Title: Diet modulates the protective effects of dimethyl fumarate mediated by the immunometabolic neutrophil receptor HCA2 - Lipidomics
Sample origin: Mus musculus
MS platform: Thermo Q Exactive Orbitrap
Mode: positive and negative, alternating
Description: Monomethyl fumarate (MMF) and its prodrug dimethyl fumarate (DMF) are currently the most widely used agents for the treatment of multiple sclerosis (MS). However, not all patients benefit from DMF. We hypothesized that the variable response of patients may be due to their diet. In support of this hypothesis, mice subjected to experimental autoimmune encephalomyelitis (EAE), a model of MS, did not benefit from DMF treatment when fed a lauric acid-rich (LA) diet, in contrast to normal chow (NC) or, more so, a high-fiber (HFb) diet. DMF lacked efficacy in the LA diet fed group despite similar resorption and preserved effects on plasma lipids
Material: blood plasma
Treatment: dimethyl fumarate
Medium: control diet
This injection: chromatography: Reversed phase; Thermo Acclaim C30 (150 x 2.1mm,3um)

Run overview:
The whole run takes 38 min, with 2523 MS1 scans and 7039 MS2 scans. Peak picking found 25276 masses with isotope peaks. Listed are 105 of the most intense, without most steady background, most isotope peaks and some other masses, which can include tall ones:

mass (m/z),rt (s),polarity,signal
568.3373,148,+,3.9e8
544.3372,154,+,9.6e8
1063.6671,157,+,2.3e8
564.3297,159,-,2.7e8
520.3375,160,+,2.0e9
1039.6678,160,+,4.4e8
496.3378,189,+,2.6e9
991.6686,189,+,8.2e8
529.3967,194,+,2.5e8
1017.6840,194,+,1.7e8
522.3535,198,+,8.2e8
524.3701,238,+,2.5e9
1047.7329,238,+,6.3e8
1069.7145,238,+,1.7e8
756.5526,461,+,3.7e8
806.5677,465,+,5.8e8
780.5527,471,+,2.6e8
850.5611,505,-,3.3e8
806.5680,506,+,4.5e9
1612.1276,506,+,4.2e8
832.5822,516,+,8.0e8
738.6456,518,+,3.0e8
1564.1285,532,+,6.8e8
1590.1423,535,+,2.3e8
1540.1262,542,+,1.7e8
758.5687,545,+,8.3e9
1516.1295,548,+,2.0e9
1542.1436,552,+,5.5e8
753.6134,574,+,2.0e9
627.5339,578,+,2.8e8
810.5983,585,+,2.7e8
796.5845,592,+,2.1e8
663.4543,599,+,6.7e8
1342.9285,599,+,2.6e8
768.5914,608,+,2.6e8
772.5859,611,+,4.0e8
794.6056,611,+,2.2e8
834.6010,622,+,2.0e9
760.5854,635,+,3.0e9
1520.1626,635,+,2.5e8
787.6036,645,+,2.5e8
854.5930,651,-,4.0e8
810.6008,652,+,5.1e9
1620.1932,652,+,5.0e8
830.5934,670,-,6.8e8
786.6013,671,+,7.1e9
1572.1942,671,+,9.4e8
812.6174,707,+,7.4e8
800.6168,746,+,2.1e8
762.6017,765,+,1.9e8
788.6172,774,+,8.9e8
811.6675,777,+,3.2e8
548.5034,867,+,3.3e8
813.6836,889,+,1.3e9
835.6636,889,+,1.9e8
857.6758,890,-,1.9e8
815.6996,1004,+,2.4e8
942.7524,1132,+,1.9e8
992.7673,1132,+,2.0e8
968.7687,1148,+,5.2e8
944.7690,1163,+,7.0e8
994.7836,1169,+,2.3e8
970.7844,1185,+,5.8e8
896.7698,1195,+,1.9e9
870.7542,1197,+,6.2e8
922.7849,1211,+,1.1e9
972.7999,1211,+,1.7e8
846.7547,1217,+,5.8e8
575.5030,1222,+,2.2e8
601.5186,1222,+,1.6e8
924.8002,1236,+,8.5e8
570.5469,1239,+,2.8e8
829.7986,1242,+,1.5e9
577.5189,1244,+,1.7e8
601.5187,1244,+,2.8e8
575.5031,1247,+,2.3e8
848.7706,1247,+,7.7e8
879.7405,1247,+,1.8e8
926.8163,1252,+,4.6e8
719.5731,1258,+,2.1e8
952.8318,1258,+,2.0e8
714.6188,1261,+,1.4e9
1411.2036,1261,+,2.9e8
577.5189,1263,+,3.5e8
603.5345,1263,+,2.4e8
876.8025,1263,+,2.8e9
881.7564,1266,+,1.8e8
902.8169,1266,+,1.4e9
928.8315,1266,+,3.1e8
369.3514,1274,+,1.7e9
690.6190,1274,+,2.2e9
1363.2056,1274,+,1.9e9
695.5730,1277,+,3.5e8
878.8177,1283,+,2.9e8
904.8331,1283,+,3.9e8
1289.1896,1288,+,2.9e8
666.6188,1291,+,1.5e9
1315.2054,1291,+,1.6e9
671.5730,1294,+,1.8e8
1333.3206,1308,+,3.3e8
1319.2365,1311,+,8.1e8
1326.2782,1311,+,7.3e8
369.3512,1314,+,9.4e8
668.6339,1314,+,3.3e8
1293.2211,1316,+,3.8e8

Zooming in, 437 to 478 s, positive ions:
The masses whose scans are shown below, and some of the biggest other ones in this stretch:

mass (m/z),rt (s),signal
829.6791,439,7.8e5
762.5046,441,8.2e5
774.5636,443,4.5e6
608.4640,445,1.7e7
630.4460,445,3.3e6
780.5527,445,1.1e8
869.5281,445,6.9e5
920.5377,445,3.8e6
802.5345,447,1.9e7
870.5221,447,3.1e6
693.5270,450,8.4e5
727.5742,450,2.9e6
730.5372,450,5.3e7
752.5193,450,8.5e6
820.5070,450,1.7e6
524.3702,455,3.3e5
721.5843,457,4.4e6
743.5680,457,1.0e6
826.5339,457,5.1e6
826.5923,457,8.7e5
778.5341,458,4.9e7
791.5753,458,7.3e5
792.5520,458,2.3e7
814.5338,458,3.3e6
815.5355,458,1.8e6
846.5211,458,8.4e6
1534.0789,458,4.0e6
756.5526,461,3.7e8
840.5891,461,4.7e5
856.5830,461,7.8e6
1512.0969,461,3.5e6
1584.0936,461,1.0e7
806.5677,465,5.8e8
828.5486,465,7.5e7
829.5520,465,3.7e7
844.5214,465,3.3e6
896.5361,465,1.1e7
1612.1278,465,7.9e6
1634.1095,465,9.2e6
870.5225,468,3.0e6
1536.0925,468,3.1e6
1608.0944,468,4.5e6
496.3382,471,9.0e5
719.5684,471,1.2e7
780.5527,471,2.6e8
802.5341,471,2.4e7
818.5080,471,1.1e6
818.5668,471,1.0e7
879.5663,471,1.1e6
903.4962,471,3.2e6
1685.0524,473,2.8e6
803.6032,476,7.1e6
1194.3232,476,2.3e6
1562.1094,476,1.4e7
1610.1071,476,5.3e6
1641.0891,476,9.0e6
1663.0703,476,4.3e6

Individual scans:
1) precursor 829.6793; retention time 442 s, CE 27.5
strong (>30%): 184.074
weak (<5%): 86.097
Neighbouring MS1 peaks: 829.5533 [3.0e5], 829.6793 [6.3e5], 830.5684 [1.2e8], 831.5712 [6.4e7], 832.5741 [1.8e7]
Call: Best ion formula, uncertain: C47H94N2O7P+. Estimated probability 0.60.
Peak formulas, by exact mass:
184.074: C5H15NO4P+
86.097: C5H12N+

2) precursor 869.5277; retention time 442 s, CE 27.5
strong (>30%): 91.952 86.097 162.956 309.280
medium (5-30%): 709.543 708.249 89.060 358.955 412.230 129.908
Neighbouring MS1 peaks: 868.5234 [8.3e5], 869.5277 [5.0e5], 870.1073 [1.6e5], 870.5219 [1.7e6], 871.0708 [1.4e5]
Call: By mass alone: 89.060 C4H9O2+, 86.097 C5H12N+. Possible markers: 89.060 (polyethylene glycol unit), 86.097 (leucine or isoleucine immonium).

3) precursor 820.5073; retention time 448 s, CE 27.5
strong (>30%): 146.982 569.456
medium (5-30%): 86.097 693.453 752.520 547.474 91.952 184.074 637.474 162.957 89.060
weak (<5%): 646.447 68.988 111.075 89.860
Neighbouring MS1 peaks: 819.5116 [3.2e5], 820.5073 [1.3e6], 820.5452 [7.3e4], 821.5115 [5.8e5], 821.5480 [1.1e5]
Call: By mass alone: 89.060 C4H9O2+, 86.097 C5H12N+.

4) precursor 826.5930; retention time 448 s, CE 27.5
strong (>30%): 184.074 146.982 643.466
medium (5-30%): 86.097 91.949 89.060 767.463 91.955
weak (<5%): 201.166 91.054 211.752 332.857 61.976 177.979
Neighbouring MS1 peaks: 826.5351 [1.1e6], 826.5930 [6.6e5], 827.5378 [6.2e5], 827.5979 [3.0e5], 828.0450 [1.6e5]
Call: Probably PC 38:4;O, C46H84NO9P, as [M+H]+. A better scan would help confirm this. Estimated probability 0.72. The spectrum may be mixed.
Peak formulas, by exact mass:
184.074: C5H15NO4P+
91.054: C7H7+
86.097: C5H12N+

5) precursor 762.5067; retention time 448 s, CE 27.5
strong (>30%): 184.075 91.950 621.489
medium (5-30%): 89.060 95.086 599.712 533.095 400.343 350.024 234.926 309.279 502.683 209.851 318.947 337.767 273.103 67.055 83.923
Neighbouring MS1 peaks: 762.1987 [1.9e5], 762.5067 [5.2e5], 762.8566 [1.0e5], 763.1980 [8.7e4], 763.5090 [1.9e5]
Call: Best ion formula, uncertain: C43H73NO8P+. Estimated probability 0.71. Class: Glycerophospholipids.
Peak formulas, by exact mass:
621.489: C41H65O4+
400.343: C23H46NO4+
309.279: C20H37O2+
184.075: C5H15NO4P+
95.086: C7H11+
67.055: C5H7+

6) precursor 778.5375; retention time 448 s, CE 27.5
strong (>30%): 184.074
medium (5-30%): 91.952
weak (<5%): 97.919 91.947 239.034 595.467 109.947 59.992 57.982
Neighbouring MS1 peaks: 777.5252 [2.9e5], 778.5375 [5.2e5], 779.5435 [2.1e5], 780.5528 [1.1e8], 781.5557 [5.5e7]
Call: The ion is C42H78NNaO8P+. Estimated probability 0.98. Class: Glycerophospholipids. This ion alone may not settle the call.

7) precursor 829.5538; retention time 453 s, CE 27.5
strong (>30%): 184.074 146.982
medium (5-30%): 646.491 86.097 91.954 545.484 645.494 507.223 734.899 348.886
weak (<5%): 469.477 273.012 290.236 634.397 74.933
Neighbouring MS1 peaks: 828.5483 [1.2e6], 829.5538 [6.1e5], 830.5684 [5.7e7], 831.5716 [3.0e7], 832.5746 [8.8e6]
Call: Best ion formula, uncertain: C46H80NNaO8P+. The selected precursor is its M+1 isotope peak. Estimated probability 0.63.

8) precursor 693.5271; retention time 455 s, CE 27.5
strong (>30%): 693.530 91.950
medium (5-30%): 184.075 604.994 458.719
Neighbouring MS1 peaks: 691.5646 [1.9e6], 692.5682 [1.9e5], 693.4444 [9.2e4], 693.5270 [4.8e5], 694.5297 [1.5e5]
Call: The ion is C37H75NO8P+. The selected precursor is its M+1 isotope peak.

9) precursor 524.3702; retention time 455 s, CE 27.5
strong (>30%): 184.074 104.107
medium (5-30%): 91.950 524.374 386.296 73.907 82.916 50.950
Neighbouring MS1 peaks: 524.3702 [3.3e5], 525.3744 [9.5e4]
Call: lysophosphatidylcholine; LPC 18:0; C26H54NO7P; [M+H]+. The spectrum gives chain length, not branching or attachment site.
Peak formulas, by exact mass:
524.374: C26H55NO7P+ precursor
184.074: C5H15NO4P+
104.107: C5H14NO+

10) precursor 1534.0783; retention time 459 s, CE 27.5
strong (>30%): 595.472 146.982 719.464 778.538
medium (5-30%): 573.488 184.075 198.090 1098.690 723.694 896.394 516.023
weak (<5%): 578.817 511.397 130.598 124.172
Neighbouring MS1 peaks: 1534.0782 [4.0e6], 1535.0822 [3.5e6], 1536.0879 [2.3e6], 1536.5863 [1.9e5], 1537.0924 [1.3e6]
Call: Appears at about the same time as scan 6, and the two masses fit one molecule, C42H78NO8P, as [M+Na]+ there and [2M+Na]+ here. That would make the ion C84H156N2NaO16P2+.

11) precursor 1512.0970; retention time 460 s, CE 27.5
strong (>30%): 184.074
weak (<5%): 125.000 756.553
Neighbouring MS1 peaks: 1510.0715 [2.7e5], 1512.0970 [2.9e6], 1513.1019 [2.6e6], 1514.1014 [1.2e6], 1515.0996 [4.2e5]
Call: Probably PC 34:3, C42H78NO8P, as [2M+H]+. This ion alone may not settle the call. Estimated probability 0.88.
Peak formulas, by exact mass:
184.074: C5H15NO4P+

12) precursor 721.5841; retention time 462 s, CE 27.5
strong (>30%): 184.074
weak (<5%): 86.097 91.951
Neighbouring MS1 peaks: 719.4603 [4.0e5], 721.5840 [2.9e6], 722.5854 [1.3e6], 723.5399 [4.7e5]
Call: Probably SM 34:0;O3, C39H81N2O7P, as [M+H]+. A better scan would help confirm this. Estimated probability 0.78.
Peak formulas, by exact mass:
184.074: C5H15NO4P+

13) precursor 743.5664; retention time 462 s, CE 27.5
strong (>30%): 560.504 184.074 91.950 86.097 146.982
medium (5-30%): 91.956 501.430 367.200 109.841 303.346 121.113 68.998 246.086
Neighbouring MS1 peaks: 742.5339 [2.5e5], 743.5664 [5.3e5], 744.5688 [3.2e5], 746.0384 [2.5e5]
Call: Comes out with scan 12, and the two masses fit one molecule, C39H81N2O7P, as [M+H]+ there and [M+Na]+ here. Probably SM 34:0;O3, C39H81N2O7P, as [M+Na]+. Estimated probability 0.87.
Peak formulas, by exact mass:
146.982: C2H5NaO4P+
86.097: C5H12N+
68.998: C3HO2+

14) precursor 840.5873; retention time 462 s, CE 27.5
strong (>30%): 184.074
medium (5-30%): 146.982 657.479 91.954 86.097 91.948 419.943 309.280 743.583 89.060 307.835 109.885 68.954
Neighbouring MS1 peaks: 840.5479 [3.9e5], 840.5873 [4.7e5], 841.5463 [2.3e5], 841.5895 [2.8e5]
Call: By mass alone: 89.060 C4H9O2+, 86.097 C5H12N+.

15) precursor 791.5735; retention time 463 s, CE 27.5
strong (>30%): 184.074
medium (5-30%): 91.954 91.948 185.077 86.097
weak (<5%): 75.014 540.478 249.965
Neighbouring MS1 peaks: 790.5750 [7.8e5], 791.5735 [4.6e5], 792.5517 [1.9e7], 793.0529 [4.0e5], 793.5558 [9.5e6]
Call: Best ion formula, uncertain: C46H81NO7P+. The selected precursor is its M+1 isotope peak. Estimated probability 0.62.

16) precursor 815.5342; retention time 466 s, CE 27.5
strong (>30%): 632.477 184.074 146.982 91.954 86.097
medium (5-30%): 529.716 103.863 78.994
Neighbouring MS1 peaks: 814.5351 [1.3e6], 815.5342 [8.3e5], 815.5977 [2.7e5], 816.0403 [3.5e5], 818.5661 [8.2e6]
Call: Best ion formula, uncertain: C45H78NNaO8P+.

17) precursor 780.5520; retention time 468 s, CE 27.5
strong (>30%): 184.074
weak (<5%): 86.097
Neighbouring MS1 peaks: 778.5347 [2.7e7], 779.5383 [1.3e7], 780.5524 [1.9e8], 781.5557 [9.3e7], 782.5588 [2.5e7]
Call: Level 3: PC 36:5 | C44H78NO8P | [M+H]+.
Peak formulas, by exact mass:
184.074: C5H15NO4P+
86.097: C5H12N+

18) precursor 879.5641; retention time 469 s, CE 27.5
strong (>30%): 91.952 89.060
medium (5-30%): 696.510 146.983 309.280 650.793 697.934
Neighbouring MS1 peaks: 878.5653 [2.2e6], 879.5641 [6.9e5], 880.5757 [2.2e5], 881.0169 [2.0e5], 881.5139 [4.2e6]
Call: Best ion formula, uncertain: C50H82NNaO8P+. The selected precursor is its M+1 isotope peak.

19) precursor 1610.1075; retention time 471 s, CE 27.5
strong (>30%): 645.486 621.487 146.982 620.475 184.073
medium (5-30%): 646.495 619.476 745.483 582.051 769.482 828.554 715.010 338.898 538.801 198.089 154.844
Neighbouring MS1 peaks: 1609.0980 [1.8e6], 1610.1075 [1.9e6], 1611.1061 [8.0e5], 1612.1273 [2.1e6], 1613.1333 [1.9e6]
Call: Best ion formula, uncertain: C90H160N2NaO16P2+. This ion alone may not settle the call. Some main peaks are unassigned, so the spectrum may be mixed.

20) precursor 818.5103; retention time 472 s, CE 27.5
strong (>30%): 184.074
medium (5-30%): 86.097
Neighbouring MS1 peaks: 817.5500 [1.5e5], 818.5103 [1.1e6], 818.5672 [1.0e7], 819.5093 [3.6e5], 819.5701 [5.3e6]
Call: Comes out with scan 17, and together they fit one molecule, C44H78NO8P, as [M+H]+ there and [M+K]+ here. Probably PC 36:5, C44H78NO8P, as [M+K]+. This ion alone may not settle the call. Estimated probability 0.90. The spectrum may be mixed.
Peak formulas, by exact mass:
86.097: C5H12N+

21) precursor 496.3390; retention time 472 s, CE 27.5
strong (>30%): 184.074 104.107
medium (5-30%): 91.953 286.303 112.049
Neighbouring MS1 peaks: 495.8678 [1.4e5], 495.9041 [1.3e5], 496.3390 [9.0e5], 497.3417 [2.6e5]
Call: Fragments are those of a lysophosphatidylcholine. Mass fits LPC 16:0, C24H50NO7P, as [M+H]+.
Peak formulas, by exact mass:
184.074: C5H15NO4P+
104.107: C5H14NO+

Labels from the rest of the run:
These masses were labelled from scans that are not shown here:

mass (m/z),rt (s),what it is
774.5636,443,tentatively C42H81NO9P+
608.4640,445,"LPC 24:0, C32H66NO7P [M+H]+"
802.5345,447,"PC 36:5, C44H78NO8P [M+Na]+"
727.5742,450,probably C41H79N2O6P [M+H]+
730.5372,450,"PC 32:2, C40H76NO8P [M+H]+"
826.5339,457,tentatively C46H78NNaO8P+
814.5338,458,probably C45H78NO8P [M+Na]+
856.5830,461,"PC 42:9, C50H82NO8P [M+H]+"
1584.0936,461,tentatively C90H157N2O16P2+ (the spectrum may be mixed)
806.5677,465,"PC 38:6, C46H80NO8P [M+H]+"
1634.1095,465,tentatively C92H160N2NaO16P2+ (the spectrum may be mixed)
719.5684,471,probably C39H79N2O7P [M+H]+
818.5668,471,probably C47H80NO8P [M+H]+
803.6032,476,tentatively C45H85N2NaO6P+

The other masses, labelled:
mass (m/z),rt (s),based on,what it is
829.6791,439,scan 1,tentatively C47H94N2O7P+
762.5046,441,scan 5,tentatively C43H73NO8P+
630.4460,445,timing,probably [M+Na]+ of the molecule that gives 608.4640 (LPC 24:0)
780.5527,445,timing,probably [M+H]+ of the molecule that gives 802.5345 (PC 36:5)
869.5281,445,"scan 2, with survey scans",probably an isotope peak of 868.5234
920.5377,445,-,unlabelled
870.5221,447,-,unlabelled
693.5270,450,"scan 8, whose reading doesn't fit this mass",unlabelled
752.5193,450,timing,probably [M+Na]+ of the molecule that gives 730.5372 (PC 32:2)
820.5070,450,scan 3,unlabelled
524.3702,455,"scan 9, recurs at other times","LPC 18:0, C26H54NO7P [M+H]+ (perhaps background, or a peak's tail)"
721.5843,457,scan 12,"likely SM 34:0;O3, C39H81N2O7P [M+H]+"
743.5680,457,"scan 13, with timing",probably [M+Na]+ of the molecule that gives 721.5843 (likely SM 34:0;O3)
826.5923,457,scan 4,"likely PC 38:4;O, C46H84NO9P [M+H]+ (the spectrum may be mixed)"
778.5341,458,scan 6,probably C42H78NNaO8P+
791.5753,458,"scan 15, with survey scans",probably an isotope peak of 790.5735
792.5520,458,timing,probably [M+H]+ of the molecule that gives 814.5338 (C45H78NO8P)
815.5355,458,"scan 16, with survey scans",probably an isotope peak of 814.5338
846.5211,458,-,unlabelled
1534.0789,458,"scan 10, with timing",probably [2M+Na]+ of the molecule that gives 1512.0969 (likely PC 34:3)
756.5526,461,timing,probably [M+H]+ of the molecule that gives 1512.0969 (likely PC 34:3)
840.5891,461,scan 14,unlabelled
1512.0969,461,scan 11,"likely PC 34:3, C42H78NO8P [2M+H]+"
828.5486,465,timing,probably [M+Na]+ of the molecule that gives 806.5677 (PC 38:6)
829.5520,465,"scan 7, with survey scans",probably an isotope peak of 828.5486
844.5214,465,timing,probably [M+K]+ of the molecule that gives 806.5677 (PC 38:6)
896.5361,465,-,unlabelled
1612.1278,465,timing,probably [2M+H]+ of the molecule that gives 806.5677 (PC 38:6)
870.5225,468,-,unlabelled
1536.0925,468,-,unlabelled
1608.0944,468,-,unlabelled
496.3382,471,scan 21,"LPC 16:0, C24H50NO7P [M+H]+"
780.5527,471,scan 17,"PC 36:5, C44H78NO8P [M+H]+"
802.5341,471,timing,probably [M+Na]+ of the molecule that gives 780.5527 (PC 36:5)
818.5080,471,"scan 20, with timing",probably [M+K]+ of the molecule that gives 780.5527 (PC 36:5)
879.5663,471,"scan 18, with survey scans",probably an isotope peak of 876.5574
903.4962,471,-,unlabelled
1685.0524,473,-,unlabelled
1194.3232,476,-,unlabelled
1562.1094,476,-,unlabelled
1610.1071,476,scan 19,tentatively C90H160N2NaO16P2+ (the spectrum may be mixed)
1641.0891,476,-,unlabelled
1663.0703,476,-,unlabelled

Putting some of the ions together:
- At 445 s, 2 masses probably come from one molecule, LPC 24:0 (C32H66NO7P): 608.4640 [M+H]+ and 630.4460 [M+Na]+.
- At 447 s, 2 masses probably come from one molecule, PC 36:5 (C44H78NO8P): 802.5345 [M+Na]+ and 780.5527 [M+H]+.
- At 450 s, 2 masses probably come from one molecule, PC 32:2 (C40H76NO8P): 730.5372 [M+H]+ and 752.5193 [M+Na]+.
- At 457 s, 2 masses probably come from one molecule, likely SM 34:0;O3 (C39H81N2O7P): 721.5843 [M+H]+ and 743.5680 [M+Na]+.
- At 458 s, 2 masses probably come from one molecule, C45H78NO8P: 814.5338 [M+Na]+ and 792.5520 [M+H]+.
- At 461 s, 3 masses probably come from one molecule, likely PC 34:3 (C42H78NO8P): 1512.0969 [2M+H]+, 756.5526 [M+H]+ and 1534.0789 [2M+Na]+.
- At 465 s, 4 masses probably come from one molecule, PC 38:6 (C46H80NO8P): 806.5677 [M+H]+, 828.5486 [M+Na]+, 844.5214 [M+K]+ and 1612.1278 [2M+H]+.
- At 471 s, 3 masses probably come from one molecule, PC 36:5 (C44H78NO8P): 780.5527 [M+H]+, 802.5341 [M+Na]+ and 818.5080 [M+K]+.